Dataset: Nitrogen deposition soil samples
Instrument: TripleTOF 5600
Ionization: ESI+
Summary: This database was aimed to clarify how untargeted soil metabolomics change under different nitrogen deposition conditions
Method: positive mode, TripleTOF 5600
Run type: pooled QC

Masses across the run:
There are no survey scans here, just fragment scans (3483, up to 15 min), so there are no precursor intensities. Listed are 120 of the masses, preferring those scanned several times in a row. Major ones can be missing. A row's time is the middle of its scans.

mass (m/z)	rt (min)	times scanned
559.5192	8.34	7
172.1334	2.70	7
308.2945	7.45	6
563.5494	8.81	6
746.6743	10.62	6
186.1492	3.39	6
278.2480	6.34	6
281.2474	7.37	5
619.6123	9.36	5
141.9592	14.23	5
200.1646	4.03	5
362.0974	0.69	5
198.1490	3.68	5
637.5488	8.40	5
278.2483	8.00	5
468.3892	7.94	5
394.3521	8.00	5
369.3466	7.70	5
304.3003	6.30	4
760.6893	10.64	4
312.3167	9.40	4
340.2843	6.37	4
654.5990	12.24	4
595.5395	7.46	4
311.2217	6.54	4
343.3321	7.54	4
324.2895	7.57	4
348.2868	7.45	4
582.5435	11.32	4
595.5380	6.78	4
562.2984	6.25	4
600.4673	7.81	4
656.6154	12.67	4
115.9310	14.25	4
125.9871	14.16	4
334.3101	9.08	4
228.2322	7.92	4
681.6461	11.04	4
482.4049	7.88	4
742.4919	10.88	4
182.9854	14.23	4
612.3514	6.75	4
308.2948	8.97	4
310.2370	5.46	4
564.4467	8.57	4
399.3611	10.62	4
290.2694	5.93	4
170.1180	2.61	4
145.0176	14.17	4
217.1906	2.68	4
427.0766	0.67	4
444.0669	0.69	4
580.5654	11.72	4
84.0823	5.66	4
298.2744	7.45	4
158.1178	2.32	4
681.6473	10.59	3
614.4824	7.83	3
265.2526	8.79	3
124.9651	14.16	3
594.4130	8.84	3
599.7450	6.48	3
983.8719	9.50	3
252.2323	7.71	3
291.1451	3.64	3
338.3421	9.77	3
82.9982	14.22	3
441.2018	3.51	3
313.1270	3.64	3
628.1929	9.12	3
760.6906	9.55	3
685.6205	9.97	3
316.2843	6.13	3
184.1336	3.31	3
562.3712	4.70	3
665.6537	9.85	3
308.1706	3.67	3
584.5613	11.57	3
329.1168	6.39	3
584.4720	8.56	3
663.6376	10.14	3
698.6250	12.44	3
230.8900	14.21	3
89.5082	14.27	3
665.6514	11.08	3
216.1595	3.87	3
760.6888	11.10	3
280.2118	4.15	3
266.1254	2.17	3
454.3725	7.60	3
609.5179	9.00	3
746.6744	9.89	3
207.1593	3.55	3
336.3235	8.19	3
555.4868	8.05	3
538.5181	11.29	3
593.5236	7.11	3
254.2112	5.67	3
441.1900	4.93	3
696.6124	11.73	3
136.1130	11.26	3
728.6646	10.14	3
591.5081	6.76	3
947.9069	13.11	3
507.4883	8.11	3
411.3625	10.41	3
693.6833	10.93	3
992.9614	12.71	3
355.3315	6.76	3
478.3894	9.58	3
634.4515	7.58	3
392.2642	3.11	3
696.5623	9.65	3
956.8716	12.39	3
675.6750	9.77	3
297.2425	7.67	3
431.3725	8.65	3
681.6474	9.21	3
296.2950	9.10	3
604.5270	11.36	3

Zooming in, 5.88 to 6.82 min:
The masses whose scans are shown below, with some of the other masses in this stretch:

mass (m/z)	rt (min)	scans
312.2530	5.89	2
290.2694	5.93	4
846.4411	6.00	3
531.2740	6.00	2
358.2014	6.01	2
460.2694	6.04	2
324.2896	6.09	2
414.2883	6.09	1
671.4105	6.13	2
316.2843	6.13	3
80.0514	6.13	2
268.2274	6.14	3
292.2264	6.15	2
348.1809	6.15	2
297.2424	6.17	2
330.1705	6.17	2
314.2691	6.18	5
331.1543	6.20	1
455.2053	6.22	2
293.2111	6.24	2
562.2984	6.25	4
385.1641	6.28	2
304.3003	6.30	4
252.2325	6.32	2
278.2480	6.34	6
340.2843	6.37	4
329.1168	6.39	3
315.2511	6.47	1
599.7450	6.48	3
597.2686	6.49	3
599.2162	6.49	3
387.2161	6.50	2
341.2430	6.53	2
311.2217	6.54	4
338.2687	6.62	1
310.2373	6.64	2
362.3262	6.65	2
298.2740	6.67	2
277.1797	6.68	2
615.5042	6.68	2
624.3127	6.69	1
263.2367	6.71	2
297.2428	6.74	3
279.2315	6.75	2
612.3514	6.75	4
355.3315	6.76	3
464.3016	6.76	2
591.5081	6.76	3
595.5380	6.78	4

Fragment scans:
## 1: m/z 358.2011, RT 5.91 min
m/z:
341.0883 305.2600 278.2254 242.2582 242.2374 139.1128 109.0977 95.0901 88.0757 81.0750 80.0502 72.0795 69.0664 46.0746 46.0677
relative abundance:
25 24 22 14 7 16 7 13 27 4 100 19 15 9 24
By mass alone: 88.0757 C4H10NO+, 80.0502 C5H6N+, 72.0795 C4H10N+.

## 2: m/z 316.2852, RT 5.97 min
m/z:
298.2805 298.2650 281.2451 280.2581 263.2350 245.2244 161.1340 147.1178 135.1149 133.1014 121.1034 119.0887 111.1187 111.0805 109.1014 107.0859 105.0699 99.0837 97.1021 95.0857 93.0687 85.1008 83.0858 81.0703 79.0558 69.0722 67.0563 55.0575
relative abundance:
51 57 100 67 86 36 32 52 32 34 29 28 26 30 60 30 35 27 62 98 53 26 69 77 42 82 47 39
The ion is C18H38NO3+. Estimated probability 1.00. Likely class: Fatty Acyls.
Assigned peaks: 67.0563 C5H7+; 79.0558 C6H7+; 81.0703 C6H9+; 83.0858 C6H11+; 85.1008 C6H13+; 93.0687 C7H9+; 95.0857 C7H11+; 97.1021 C7H13+; 105.0699 C8H9+; 107.0859 C8H11+; 109.1014 C8H13+; 111.0805 C7H11O+; 111.1187 C8H15+; 121.1034 C9H13+; 133.1014 C10H13+; 147.1178 C11H15+; 161.1340 C12H17+; 245.2244 C18H29+; 263.2350 C18H31O+ (2 H2O + NH3 lost); 281.2451 C18H33O2+ (H2O + NH3 lost)

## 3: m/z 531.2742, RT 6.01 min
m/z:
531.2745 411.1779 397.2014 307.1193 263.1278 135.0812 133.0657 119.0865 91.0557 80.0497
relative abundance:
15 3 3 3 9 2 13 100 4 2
Formula candidates: C33H39O6+ 0.39.

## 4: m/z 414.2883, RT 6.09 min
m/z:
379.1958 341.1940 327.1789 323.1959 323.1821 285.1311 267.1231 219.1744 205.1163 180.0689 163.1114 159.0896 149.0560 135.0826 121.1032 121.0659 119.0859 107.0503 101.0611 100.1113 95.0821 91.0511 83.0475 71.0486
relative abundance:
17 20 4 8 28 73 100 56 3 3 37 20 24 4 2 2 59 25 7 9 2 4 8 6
Tentative composition C22H40NO6+. Estimated probability 0.81.
Assigned peaks: 71.0486 C4H7O+; 83.0475 C5H7O+; 101.0611 C5H9O2+; 107.0503 C7H7O+; 119.0859 C9H11+; 163.1114 C11H15O+; 219.1744 C15H23O+ (C7H17NO5 lost); 285.1311 C14H21O6+ (C8H19N lost); 327.1789 C17H27O6+ (C5H13N lost); 341.1940 C18H29O6+ (C4H11N lost)

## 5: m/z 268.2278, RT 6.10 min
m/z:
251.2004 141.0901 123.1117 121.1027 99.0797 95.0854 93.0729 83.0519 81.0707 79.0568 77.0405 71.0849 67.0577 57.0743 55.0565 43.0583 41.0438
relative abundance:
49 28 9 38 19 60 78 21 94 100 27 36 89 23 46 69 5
The ion is C16H30NO2+. Much of the strong signal is not assigned to this ion.

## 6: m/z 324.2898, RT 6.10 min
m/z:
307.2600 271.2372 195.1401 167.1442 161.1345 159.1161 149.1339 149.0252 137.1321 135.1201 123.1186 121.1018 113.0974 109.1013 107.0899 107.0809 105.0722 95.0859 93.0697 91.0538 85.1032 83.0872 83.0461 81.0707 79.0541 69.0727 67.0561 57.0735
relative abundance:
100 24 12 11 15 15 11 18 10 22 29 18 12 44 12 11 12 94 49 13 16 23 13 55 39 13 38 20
The ion is C20H38NO2+. Estimated probability 1.00.
Assigned peaks: 67.0561 C5H7+; 79.0541 C6H7+; 81.0707 C6H9+; 83.0872 C6H11+; 85.1032 C6H13+; 91.0538 C7H7+; 93.0697 C7H9+; 95.0859 C7H11+; 109.1013 C8H13+; 113.0974 C7H13O+; 121.1018 C9H13+; 123.1186 C9H15+; 137.1321 C10H17+ (C10H21NO2 lost); 149.1339 C11H17+ (C9H21NO2 lost); 159.1161 C12H15+; 161.1345 C12H17+; 167.1442 C11H19O+ (C9H19NO lost); 195.1401 C12H19O2+ (C8H19N lost)

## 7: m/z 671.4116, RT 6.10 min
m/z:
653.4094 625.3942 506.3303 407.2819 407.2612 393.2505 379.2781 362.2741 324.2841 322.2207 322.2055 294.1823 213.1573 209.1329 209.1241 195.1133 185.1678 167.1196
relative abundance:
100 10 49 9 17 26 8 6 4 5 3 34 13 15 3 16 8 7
Likely formula C35H54N6O7 ([M+H]+, ion C35H55N6O7+). Estimated probability 0.74.
Assigned peaks: 167.1196 C9H15N2O+; 195.1133 C10H15N2O2+; 209.1329 C16H17+; 294.1823 C15H24N3O3+; 653.4094 C35H53N6O6+ (H2O lost)

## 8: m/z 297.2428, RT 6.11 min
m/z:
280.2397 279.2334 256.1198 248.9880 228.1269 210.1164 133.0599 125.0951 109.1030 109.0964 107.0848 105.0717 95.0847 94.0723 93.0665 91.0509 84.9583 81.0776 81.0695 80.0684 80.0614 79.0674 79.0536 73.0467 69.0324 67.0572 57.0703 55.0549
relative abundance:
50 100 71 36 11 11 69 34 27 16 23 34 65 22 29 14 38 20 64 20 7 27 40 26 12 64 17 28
The ion is C18H33O3+. Estimated probability 0.97. Likely class: Fatty Acyls.
Assigned peaks: 55.0549 C4H7+; 57.0703 C4H9+; 69.0324 C4H5O+; 79.0536 C6H7+; 81.0695 C6H9+; 95.0847 C7H11+; 105.0717 C8H9+; 107.0848 C8H11+ (C10H22O3 lost); 109.1030 C8H13+ (C10H20O3 lost); 125.0951 C8H13O+ (C10H20O2 lost); 279.2334 C18H31O2+ (H2O lost)

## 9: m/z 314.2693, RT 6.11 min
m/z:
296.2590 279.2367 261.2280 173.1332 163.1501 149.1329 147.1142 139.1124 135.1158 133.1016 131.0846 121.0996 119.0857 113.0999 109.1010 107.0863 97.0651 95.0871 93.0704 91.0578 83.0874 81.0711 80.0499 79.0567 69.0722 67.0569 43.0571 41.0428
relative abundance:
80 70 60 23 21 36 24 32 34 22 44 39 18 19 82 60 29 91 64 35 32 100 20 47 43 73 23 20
The ion is C18H36NO3+. Estimated probability 1.00.
Assigned peaks: 81.0711 C6H9+; 83.0874 C6H11+; 93.0704 C7H9+; 95.0871 C7H11+; 97.0651 C6H9O+; 107.0863 C8H11+; 109.1010 C8H13+; 119.0857 C9H11+; 121.0996 C9H13+; 131.0846 C10H11+; 133.1016 C10H13+; 135.1158 C10H15+; 139.1124 C9H15O+ (C9H21NO2 lost); 149.1329 C11H17+; 163.1501 C12H19+; 296.2590 C18H34NO2+ (H2O lost)

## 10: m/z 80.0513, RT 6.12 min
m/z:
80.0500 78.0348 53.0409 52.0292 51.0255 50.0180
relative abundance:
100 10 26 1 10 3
The ion is C5H6N+.

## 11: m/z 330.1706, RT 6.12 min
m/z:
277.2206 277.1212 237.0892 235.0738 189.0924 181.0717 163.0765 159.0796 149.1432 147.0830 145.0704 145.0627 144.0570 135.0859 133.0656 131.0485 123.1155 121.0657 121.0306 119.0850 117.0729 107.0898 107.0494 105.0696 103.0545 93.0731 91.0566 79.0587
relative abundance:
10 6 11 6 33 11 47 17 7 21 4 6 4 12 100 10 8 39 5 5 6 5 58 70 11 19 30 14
Level 3: C19H20O4 | [M+NH4]+ | 2,2`-{Methylenebis[(4,1-phenylene)oxymethylene]}bis(oxirane) or isomer | c1cc(OCC2CO2)ccc1Cc1ccc(OCC2CO2)cc1.
Assigned peaks: 103.0545 C8H7+; 107.0494 C7H7O+; 119.0850 C9H11+; 121.0657 C8H9O+; 133.0656 C9H9O+ (C10H15NO3 lost); 159.0796 C11H11O+ (C8H13NO3 lost); 163.0765 C10H11O2+ (C9H13NO2 lost); 189.0924 C12H13O2+ (C7H11NO2 lost); 235.0738 C16H11O2+; 237.0892 C16H13O2+

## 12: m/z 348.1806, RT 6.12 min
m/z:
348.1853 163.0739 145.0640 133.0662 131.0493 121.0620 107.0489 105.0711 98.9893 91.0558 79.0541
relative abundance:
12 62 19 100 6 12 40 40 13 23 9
Likely formula C19H22O5 ([M+NH4]+, ion C19H26NO5+). Estimated probability 0.73.
Ranked candidates for C19H22O5 [M+NH4]+: OCC(O)COc1ccc(Cc2ccc(OCC3CO3)cc2)cc1: 0.09; OCC(O)COc1ccccc1Cc1ccccc1OCC1CO1: 0.06; OCC(O)COc1ccccc1Cc1ccc(OCC2CO2)cc1: 0.05; not listed: 0.80
Assigned peaks: 79.0541 C6H7+; 91.0558 C7H7+; 105.0711 C8H9+; 107.0489 C7H7O+; 131.0493 C9H7O+; 133.0662 C9H9O+; 145.0640 C10H9O+; 163.0739 C10H11O2+ (C9H15NO3 lost); 348.1853 precursor

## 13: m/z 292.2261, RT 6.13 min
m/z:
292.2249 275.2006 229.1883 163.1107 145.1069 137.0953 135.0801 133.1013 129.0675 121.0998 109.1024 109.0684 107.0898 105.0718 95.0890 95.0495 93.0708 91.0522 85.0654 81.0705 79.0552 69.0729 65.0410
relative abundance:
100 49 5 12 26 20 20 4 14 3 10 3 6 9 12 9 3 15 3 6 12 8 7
Tentative composition C18H30NO2+. Estimated probability 0.83.
Assigned peaks: 79.0552 C6H7+; 81.0705 C6H9+; 85.0654 C5H9O+; 93.0708 C7H9+ (C11H21NO2 lost); 95.0495 C6H7O+ (C12H23NO lost); 105.0718 C8H9+ (C10H21NO2 lost); 109.1024 C8H13+ (C10H17NO2 lost); 121.0998 C9H13+ (C9H17NO2 lost); 133.1013 C10H13+ (C8H17NO2 lost); 135.0801 C9H11O+ (C9H19NO lost); 137.0953 C9H13O+ (C9H17NO lost); 163.1107 C11H15O+ (C7H15NO lost); 275.2006 C18H27O2+ (NH3 lost); 292.2249 precursor

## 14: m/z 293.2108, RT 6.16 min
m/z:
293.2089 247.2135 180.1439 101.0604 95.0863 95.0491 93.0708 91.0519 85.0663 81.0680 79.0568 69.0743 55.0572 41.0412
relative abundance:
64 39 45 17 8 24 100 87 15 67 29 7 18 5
Likely formula C18H28O3 ([M+H]+, ion C18H29O3+).

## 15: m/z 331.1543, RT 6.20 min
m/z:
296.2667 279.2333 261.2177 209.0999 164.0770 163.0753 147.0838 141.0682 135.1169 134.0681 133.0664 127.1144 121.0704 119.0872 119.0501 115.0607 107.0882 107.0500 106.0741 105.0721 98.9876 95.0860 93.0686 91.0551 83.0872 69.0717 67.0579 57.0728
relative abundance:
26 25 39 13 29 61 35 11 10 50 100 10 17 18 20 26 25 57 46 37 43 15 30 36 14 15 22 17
Tentative composition C19H23O5+.

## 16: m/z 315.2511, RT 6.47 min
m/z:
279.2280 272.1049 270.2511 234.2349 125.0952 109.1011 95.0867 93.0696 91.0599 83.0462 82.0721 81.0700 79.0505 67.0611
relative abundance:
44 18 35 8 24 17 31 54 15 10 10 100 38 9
Tentative composition C18H35O4+. Estimated probability 0.79.
Assigned peaks: 81.0700 C6H9+; 93.0696 C7H9+; 95.0867 C7H11+; 109.1011 C8H13+; 125.0952 C8H13O+ (C10H22O3 lost)

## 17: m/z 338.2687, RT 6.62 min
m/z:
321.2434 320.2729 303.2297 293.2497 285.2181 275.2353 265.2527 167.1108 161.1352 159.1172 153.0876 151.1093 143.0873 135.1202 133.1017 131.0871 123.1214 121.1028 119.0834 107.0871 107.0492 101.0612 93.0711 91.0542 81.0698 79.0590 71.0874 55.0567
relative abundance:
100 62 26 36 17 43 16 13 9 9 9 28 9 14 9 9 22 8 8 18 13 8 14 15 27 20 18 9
The ion is C20H36NO3+. Estimated probability 0.99.
Ranked candidates for C20H32O3 [M+NH4]+: CC1=CC(=O)CC2C1(C)CCC(C)C2(C)CCC(C)CC(=O)O: 0.14; not listed: 0.86
Assigned peaks: 71.0874 C5H11+; 81.0698 C6H9+; 91.0542 C7H7+; 93.0711 C7H9+; 101.0612 C5H9O2+; 107.0492 C7H7O+; 107.0871 C8H11+; 121.1028 C9H13+; 131.0871 C10H11+; 133.1017 C10H13+; 143.0873 C11H11+; 159.1172 C12H15+; 265.2527 C18H33O+ (C2H3NO2 lost); 275.2353 C19H31O+ (CH5NO2 lost); 293.2497 C19H33O2+ (CH3NO lost); 303.2297 C20H31O2+ (H2O + NH3 lost); 321.2434 C20H33O3+ (NH3 lost)

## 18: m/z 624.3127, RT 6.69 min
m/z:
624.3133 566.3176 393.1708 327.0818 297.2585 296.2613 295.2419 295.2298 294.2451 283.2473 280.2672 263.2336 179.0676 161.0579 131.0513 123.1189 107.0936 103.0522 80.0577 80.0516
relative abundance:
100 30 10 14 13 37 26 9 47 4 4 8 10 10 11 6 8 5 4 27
By mass alone: 123.1189 C9H15+, 80.0516 C5H6N+.

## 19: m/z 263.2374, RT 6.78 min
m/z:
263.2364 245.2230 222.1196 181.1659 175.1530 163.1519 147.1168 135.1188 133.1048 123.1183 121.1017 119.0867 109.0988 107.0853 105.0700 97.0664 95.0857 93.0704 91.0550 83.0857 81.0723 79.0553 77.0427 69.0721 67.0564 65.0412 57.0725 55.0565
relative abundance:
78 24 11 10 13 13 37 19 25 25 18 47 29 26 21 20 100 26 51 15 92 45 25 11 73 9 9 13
Tentative composition C18H31O+. Estimated probability 0.80.
Assigned peaks: 79.0553 C6H7+ (C12H24O lost); 83.0857 C6H11+ (C12H20O lost); 91.0550 C7H7+ (C11H24O lost); 93.0704 C7H9+ (C11H22O lost); 95.0857 C7H11+ (C11H20O lost); 97.0664 C6H9O+ (C12H22 lost); 105.0700 C8H9+ (C10H22O lost); 107.0853 C8H11+ (C10H20O lost); 119.0867 C9H11+ (C9H20O lost); 121.1017 C9H13+ (C9H18O lost); 123.1183 C9H15+ (C9H16O lost); 135.1188 C10H15+ (C8H16O lost); 147.1168 C11H15+ (C7H16O lost); 263.2364 precursor

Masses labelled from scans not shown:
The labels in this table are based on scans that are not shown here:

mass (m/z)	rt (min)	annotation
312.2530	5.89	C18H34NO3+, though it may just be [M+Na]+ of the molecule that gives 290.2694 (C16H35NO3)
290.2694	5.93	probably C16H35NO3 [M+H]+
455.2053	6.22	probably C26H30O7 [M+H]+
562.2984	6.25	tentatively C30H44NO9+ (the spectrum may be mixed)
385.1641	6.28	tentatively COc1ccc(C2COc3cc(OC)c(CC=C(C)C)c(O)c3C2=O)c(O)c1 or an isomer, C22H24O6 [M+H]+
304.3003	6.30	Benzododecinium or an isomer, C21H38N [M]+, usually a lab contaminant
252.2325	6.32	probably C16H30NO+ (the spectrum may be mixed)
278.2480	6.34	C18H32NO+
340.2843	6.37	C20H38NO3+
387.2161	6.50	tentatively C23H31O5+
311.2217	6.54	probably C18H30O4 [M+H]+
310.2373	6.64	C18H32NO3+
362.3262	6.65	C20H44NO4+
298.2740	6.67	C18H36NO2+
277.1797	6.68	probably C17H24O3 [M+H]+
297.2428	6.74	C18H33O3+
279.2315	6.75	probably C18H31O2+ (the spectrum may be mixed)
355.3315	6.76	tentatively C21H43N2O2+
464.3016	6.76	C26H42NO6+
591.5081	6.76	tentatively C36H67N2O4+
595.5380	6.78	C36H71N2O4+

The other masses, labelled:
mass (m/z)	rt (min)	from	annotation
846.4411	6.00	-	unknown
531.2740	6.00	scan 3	unknown
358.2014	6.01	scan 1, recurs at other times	unknown (perhaps background, or a peak's tail)
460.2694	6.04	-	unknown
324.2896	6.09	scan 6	C20H38NO2+
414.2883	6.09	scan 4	tentatively C22H40NO6+
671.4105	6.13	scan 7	probably C35H54N6O7 [M+H]+
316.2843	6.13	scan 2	C18H38NO3+
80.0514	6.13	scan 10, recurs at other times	probably C5H6N+ (perhaps background, or a peak's tail)
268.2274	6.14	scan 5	probably C16H30NO2+ (the spectrum may be mixed)
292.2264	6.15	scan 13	tentatively C18H30NO2+
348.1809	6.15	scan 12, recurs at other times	probably C19H22O5 [M+NH4]+ (perhaps background, or a peak's tail)
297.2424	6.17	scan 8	C18H33O3+
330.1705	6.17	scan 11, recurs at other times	tentatively 2,2`-{Methylenebis[(4,1-phenylene)oxymethylene]}bis(oxirane) or an isomer, C19H20O4 [M+NH4]+, usually a lab contaminant (perhaps background, or a peak's tail)
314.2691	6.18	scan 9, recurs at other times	C18H36NO3+ (perhaps background, or a peak's tail)
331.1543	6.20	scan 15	tentatively C19H23O5+
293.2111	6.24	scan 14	probably C18H28O3 [M+H]+
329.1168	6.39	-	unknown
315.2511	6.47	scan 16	tentatively C18H35O4+
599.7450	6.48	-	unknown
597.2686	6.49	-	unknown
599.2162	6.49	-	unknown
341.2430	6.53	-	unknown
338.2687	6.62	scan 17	C20H36NO3+
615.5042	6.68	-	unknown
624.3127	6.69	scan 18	unknown
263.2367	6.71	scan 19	tentatively C18H31O+
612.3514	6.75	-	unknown